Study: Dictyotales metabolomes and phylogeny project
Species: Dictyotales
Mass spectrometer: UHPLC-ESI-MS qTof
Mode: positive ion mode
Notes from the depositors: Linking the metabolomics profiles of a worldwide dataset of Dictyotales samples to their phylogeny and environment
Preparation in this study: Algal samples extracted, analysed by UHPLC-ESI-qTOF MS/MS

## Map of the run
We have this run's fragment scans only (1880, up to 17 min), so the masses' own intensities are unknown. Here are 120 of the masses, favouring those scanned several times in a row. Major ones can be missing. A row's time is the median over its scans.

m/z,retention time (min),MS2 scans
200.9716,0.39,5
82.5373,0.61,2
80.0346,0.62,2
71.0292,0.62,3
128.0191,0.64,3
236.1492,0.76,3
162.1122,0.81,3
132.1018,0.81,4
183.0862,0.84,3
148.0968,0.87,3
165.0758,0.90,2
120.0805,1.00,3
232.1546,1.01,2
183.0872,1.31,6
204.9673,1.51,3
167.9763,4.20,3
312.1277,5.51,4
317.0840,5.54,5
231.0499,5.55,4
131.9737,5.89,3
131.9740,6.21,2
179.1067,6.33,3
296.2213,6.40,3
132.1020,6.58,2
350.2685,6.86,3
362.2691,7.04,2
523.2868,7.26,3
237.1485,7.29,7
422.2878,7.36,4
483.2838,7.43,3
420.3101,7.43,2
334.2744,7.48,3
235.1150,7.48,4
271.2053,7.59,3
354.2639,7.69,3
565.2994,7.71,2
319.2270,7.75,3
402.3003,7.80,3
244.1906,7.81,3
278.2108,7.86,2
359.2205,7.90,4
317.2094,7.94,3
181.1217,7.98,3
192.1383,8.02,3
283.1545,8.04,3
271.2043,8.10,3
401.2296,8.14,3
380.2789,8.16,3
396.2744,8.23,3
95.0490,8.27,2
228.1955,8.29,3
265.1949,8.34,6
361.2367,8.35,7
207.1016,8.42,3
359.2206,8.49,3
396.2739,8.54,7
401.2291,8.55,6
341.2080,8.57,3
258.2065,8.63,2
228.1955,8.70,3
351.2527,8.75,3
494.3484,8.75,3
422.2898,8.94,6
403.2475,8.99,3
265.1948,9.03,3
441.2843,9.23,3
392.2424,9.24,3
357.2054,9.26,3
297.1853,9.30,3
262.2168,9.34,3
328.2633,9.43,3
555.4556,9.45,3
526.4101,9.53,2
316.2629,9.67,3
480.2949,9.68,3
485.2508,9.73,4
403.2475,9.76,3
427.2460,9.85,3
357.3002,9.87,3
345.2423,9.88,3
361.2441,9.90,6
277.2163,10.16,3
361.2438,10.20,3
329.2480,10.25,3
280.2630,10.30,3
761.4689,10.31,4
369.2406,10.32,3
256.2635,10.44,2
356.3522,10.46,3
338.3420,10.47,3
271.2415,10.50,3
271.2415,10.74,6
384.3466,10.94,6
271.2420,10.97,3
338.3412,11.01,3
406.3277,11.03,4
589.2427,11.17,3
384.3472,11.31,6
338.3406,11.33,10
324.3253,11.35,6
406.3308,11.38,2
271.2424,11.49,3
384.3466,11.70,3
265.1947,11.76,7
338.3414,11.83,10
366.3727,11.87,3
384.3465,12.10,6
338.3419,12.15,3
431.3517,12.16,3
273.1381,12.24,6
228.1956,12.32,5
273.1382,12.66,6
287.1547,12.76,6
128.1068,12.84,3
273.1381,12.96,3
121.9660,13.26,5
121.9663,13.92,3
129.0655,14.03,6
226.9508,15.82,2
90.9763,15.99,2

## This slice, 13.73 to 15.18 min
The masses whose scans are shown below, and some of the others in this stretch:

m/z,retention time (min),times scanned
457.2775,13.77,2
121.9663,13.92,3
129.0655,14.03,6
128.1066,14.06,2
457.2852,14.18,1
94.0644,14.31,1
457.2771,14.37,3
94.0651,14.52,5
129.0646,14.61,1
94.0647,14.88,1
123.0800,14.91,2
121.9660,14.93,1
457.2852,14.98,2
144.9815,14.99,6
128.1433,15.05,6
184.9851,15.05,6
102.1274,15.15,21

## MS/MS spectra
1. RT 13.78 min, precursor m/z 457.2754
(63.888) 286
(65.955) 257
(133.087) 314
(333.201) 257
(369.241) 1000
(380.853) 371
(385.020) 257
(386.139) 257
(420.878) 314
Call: Best ion formula, uncertain: C22H42NaO8+. This scan alone may not settle the call.

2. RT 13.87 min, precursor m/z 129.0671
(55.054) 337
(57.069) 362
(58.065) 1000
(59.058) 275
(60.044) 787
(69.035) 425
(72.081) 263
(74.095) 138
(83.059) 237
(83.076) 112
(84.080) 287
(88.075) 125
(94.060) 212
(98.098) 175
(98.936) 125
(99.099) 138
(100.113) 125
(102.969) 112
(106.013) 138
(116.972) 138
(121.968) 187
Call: Small ions: 60.044 C2H6NO+, 58.065 C3H8N+, 55.054 C4H7+.

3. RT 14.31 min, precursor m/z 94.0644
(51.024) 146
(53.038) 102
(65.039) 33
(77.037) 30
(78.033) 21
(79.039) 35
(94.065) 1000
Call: Ion formula C6H8N+; adduct and structure open. Confidence 1.00.
Fragment ions:
  51.024: C4H3+ (C2H5N lost)
  53.038: C4H5+ (C2H3N lost)
  65.039: C5H5+ (CH3N lost)
  78.033: C5H4N+ (CH4 lost)
  94.065: C6H8N+ precursor

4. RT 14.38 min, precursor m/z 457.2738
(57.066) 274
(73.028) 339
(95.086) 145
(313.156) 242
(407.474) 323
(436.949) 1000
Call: Small ions: 95.086 C7H11+, 73.028 C3H5O2+.

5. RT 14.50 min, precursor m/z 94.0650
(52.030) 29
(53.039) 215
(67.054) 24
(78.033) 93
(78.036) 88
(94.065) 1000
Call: Ion formula C6H8N+; adduct and structure open. Confidence 0.98. Likely class: Pyridines and derivatives.
Fragment ions:
  53.039: C4H5+ (C2H3N lost)
  67.054: C5H7+ (HCN lost)
  78.033: C5H4N+ (CH4 lost)
  94.065: C6H8N+ precursor

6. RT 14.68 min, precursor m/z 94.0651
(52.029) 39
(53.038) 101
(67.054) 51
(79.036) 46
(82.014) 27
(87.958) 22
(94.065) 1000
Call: Ion formula C6H8N+; adduct and structure open. Confidence 0.97.
Fragment ions:
  53.038: C4H5+ (C2H3N lost)
  67.054: C5H7+ (HCN lost)
  94.065: C6H8N+ precursor

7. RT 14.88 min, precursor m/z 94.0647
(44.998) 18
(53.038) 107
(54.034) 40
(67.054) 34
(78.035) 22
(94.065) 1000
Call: Ion formula C6H8N+; adduct and structure open. Confidence 1.00.
Fragment ions:
  53.038: C4H5+ (C2H3N lost)
  54.034: C3H4N+ (C3H4 lost)
  67.054: C5H7+ (HCN lost)
  78.035: C5H4N+ (CH4 lost)
  94.065: C6H8N+ precursor

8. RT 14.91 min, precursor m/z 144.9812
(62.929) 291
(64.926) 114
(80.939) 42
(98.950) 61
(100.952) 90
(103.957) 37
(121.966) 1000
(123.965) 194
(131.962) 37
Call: Reads as inorganic or metal-containing ion. Confidence 0.80.

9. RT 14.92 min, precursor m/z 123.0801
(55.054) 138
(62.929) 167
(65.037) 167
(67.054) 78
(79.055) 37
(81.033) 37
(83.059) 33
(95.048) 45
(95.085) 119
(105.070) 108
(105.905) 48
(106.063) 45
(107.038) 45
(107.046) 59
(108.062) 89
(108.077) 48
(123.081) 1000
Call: Ion C8H11O+, likely [M+H]+ of C8H10O; structure open.

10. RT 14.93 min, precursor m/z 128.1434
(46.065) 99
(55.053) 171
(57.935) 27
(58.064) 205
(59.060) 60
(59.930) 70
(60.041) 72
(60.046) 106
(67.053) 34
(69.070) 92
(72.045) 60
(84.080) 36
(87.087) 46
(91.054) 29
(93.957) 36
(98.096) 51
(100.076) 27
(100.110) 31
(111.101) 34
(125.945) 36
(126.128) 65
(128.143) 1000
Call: Ion C8H18N+, likely [M+H]+ of C8H17N; structure open. Confidence 0.92.
Fragment ions:
  46.065: C2H8N+ (C6H10 lost)
  55.053: C4H7+ (C4H11N lost)
  58.064: C3H8N+ (C5H10 lost)
  67.053: C5H7+
  69.070: C5H9+ (C3H9N lost)
  84.080: C5H10N+ (C3H8 lost)
  98.096: C6H12N+ (C2H6 lost)
  128.143: C8H18N+ precursor

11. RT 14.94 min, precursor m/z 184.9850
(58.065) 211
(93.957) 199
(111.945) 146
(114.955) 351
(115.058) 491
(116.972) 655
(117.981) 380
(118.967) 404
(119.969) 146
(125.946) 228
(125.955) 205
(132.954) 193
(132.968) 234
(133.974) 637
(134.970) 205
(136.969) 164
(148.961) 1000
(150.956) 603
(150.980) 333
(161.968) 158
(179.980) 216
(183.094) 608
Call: Reads as inorganic or metal-containing ion. This scan alone may not settle the call. Confidence 0.78.

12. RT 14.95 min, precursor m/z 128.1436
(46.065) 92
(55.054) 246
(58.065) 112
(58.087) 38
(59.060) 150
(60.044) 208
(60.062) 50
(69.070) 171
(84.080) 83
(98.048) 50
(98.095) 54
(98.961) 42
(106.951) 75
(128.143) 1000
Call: Ion C8H18N+, likely [M+H]+ of C8H17N; structure open. Confidence 0.88.
Fragment ions:
  46.065: C2H8N+ (C6H10 lost)
  55.054: C4H7+ (C4H11N lost)
  58.065: C3H8N+ (C5H10 lost)
  69.070: C5H9+ (C3H9N lost)
  84.080: C5H10N+ (C3H8 lost)
  128.143: C8H18N+ precursor

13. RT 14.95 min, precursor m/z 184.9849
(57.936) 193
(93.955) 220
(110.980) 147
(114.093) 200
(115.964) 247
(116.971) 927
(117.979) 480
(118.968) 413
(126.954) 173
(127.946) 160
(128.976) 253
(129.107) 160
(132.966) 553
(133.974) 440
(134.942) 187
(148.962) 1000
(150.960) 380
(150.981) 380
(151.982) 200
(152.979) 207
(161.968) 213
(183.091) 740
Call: Reads as inorganic or metal-containing ion. This scan alone may not settle the call. Confidence 0.77.

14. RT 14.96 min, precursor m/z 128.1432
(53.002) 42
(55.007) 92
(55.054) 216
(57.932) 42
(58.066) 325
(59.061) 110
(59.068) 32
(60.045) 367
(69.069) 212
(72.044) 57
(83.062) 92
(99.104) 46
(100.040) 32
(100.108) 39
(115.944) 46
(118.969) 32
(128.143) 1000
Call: Ion C8H18N+, likely [M+H]+ of C8H17N; structure open.

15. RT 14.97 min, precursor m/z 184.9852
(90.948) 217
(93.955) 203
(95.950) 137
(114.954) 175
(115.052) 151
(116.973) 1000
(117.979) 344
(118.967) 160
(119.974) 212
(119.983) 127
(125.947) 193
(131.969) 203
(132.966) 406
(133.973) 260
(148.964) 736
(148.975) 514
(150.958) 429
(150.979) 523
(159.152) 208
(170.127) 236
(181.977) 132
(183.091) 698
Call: Reads as inorganic or metal-containing ion. This scan alone may not settle the call. Confidence 0.78.

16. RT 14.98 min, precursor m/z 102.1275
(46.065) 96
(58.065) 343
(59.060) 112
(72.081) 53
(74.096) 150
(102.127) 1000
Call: [M+H]+ of C6H15N, probably Triethylamine, CCN(CC)CC. Confidence 0.82. Likely class: Organonitrogen compounds.
Fragment ions:
  46.065: C2H8N+ (C4H8 lost)
  58.065: C3H8N+ (C3H8 lost)
  72.081: C4H10N+ (C2H6 lost)
  74.096: C4H12N+ (C2H4 lost)
  102.127: C6H16N+ precursor
Candidates for C6H15N [M+H]+, with the chance of each:
  Triethylamine, CCN(CC)CC (0.82)
  something else (0.18)

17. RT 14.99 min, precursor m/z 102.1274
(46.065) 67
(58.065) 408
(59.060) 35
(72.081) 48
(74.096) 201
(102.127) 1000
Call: [M+H]+ of C6H15N, probably Triethylamine, CCN(CC)CC. Confidence 0.82.
Fragment ions:
  46.065: C2H8N+ (C4H8 lost)
  58.065: C3H8N+ (C3H8 lost)
  72.081: C4H10N+ (C2H6 lost)
  74.096: C4H12N+ (C2H4 lost)
  102.127: C6H16N+ precursor
Candidates for C6H15N [M+H]+, with the chance of each:
  Triethylamine, CCN(CC)CC (0.82)
  something else (0.18)

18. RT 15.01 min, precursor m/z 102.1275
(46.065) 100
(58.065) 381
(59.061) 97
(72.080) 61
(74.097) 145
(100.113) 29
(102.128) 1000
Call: [M+H]+ of C6H15N, probably Triethylamine, CCN(CC)CC. Confidence 0.82.
Fragment ions:
  46.065: C2H8N+ (C4H8 lost)
  58.065: C3H8N+ (C3H8 lost)
  72.080: C4H10N+ (C2H6 lost)
  74.097: C4H12N+ (C2H4 lost)
  102.128: C6H16N+ precursor
Candidates for C6H15N [M+H]+, with the chance of each:
  Triethylamine, CCN(CC)CC (0.82)
  something else (0.18)

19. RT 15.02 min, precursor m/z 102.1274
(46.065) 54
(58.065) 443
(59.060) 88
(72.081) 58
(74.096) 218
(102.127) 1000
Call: [M+H]+ of C6H15N, probably Triethylamine, CCN(CC)CC. Confidence 0.82. Likely class: Organonitrogen compounds.
Fragment ions:
  46.065: C2H8N+ (C4H8 lost)
  58.065: C3H8N+ (C3H8 lost)
  72.081: C4H10N+ (C2H6 lost)
  74.096: C4H12N+ (C2H4 lost)
  102.127: C6H16N+ precursor
Candidates for C6H15N [M+H]+, with the chance of each:
  Triethylamine, CCN(CC)CC (0.82)
  something else (0.18)

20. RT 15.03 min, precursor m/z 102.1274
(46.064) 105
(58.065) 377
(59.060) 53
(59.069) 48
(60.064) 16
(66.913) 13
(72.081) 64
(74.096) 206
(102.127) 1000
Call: [M+H]+ of C6H15N, probably Triethylamine, CCN(CC)CC. Confidence 0.82.
Fragment ions:
  46.064: C2H8N+ (C4H8 lost)
  58.065: C3H8N+ (C3H8 lost)
  72.081: C4H10N+ (C2H6 lost)
  74.096: C4H12N+ (C2H4 lost)
  102.127: C6H16N+ precursor
Candidates for C6H15N [M+H]+, with the chance of each:
  Triethylamine, CCN(CC)CC (0.82)
  something else (0.18)

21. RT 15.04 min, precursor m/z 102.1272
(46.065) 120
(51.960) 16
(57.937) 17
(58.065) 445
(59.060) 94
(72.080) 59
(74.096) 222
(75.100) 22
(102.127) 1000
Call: [M+H]+ of C6H15N, probably Triethylamine, CCN(CC)CC. Confidence 0.82.
Fragment ions:
  46.065: C2H8N+ (C4H8 lost)
  58.065: C3H8N+ (C3H8 lost)
  72.080: C4H10N+ (C2H6 lost)
  74.096: C4H12N+ (C2H4 lost)
  102.127: C6H16N+ precursor
Candidates for C6H15N [M+H]+, with the chance of each:
  Triethylamine, CCN(CC)CC (0.82)
  something else (0.18)

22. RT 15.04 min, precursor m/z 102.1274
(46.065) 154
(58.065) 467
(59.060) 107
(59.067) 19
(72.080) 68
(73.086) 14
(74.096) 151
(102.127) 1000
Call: [M+H]+ of C6H15N, probably Triethylamine, CCN(CC)CC. Confidence 0.82.
Fragment ions:
  46.065: C2H8N+ (C4H8 lost)
  58.065: C3H8N+ (C3H8 lost)
  72.080: C4H10N+ (C2H6 lost)
  74.096: C4H12N+ (C2H4 lost)
  102.127: C6H16N+ precursor
Candidates for C6H15N [M+H]+, with the chance of each:
  Triethylamine, CCN(CC)CC (0.82)
  something else (0.18)

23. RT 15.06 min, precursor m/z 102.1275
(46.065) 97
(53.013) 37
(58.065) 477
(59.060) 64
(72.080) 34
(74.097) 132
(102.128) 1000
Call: [M+H]+ of C6H15N, probably Triethylamine, CCN(CC)CC. Confidence 0.82.
Fragment ions:
  46.065: C2H8N+ (C4H8 lost)
  58.065: C3H8N+ (C3H8 lost)
  72.080: C4H10N+ (C2H6 lost)
  74.097: C4H12N+ (C2H4 lost)
  102.128: C6H16N+ precursor
Candidates for C6H15N [M+H]+, with the chance of each:
  Triethylamine, CCN(CC)CC (0.82)
  something else (0.18)

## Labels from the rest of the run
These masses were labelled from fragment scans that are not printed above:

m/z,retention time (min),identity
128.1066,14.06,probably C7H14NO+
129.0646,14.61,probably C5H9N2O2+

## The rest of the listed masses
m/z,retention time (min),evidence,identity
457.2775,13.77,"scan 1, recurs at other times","tentatively C22H42NaO8+ (perhaps background, or a peak's tail)"
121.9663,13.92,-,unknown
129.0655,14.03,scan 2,unknown
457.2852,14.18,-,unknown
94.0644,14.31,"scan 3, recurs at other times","C6H8N+ (perhaps background, or a peak's tail)"
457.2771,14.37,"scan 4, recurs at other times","unknown (perhaps background, or a peak's tail)"
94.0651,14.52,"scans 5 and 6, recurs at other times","C6H8N+ (perhaps background, or a peak's tail)"
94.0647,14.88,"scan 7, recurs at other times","C6H8N+ (perhaps background, or a peak's tail)"
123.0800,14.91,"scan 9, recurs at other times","probably C8H10O [M+H]+ (perhaps background, or a peak's tail)"
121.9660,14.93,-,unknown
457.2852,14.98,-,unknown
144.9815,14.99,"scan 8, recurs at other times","probably an inorganic or metal-containing ion (perhaps background, or a peak's tail)"
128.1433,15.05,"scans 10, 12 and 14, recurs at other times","probably C8H17N [M+H]+ (perhaps background, or a peak's tail)"
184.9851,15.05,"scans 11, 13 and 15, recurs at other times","probably an inorganic or metal-containing ion (perhaps background, or a peak's tail)"
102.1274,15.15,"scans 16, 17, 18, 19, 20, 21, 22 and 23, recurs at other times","likely Triethylamine, C6H15N [M+H]+, usually a lab contaminant (perhaps background, or a peak's tail)"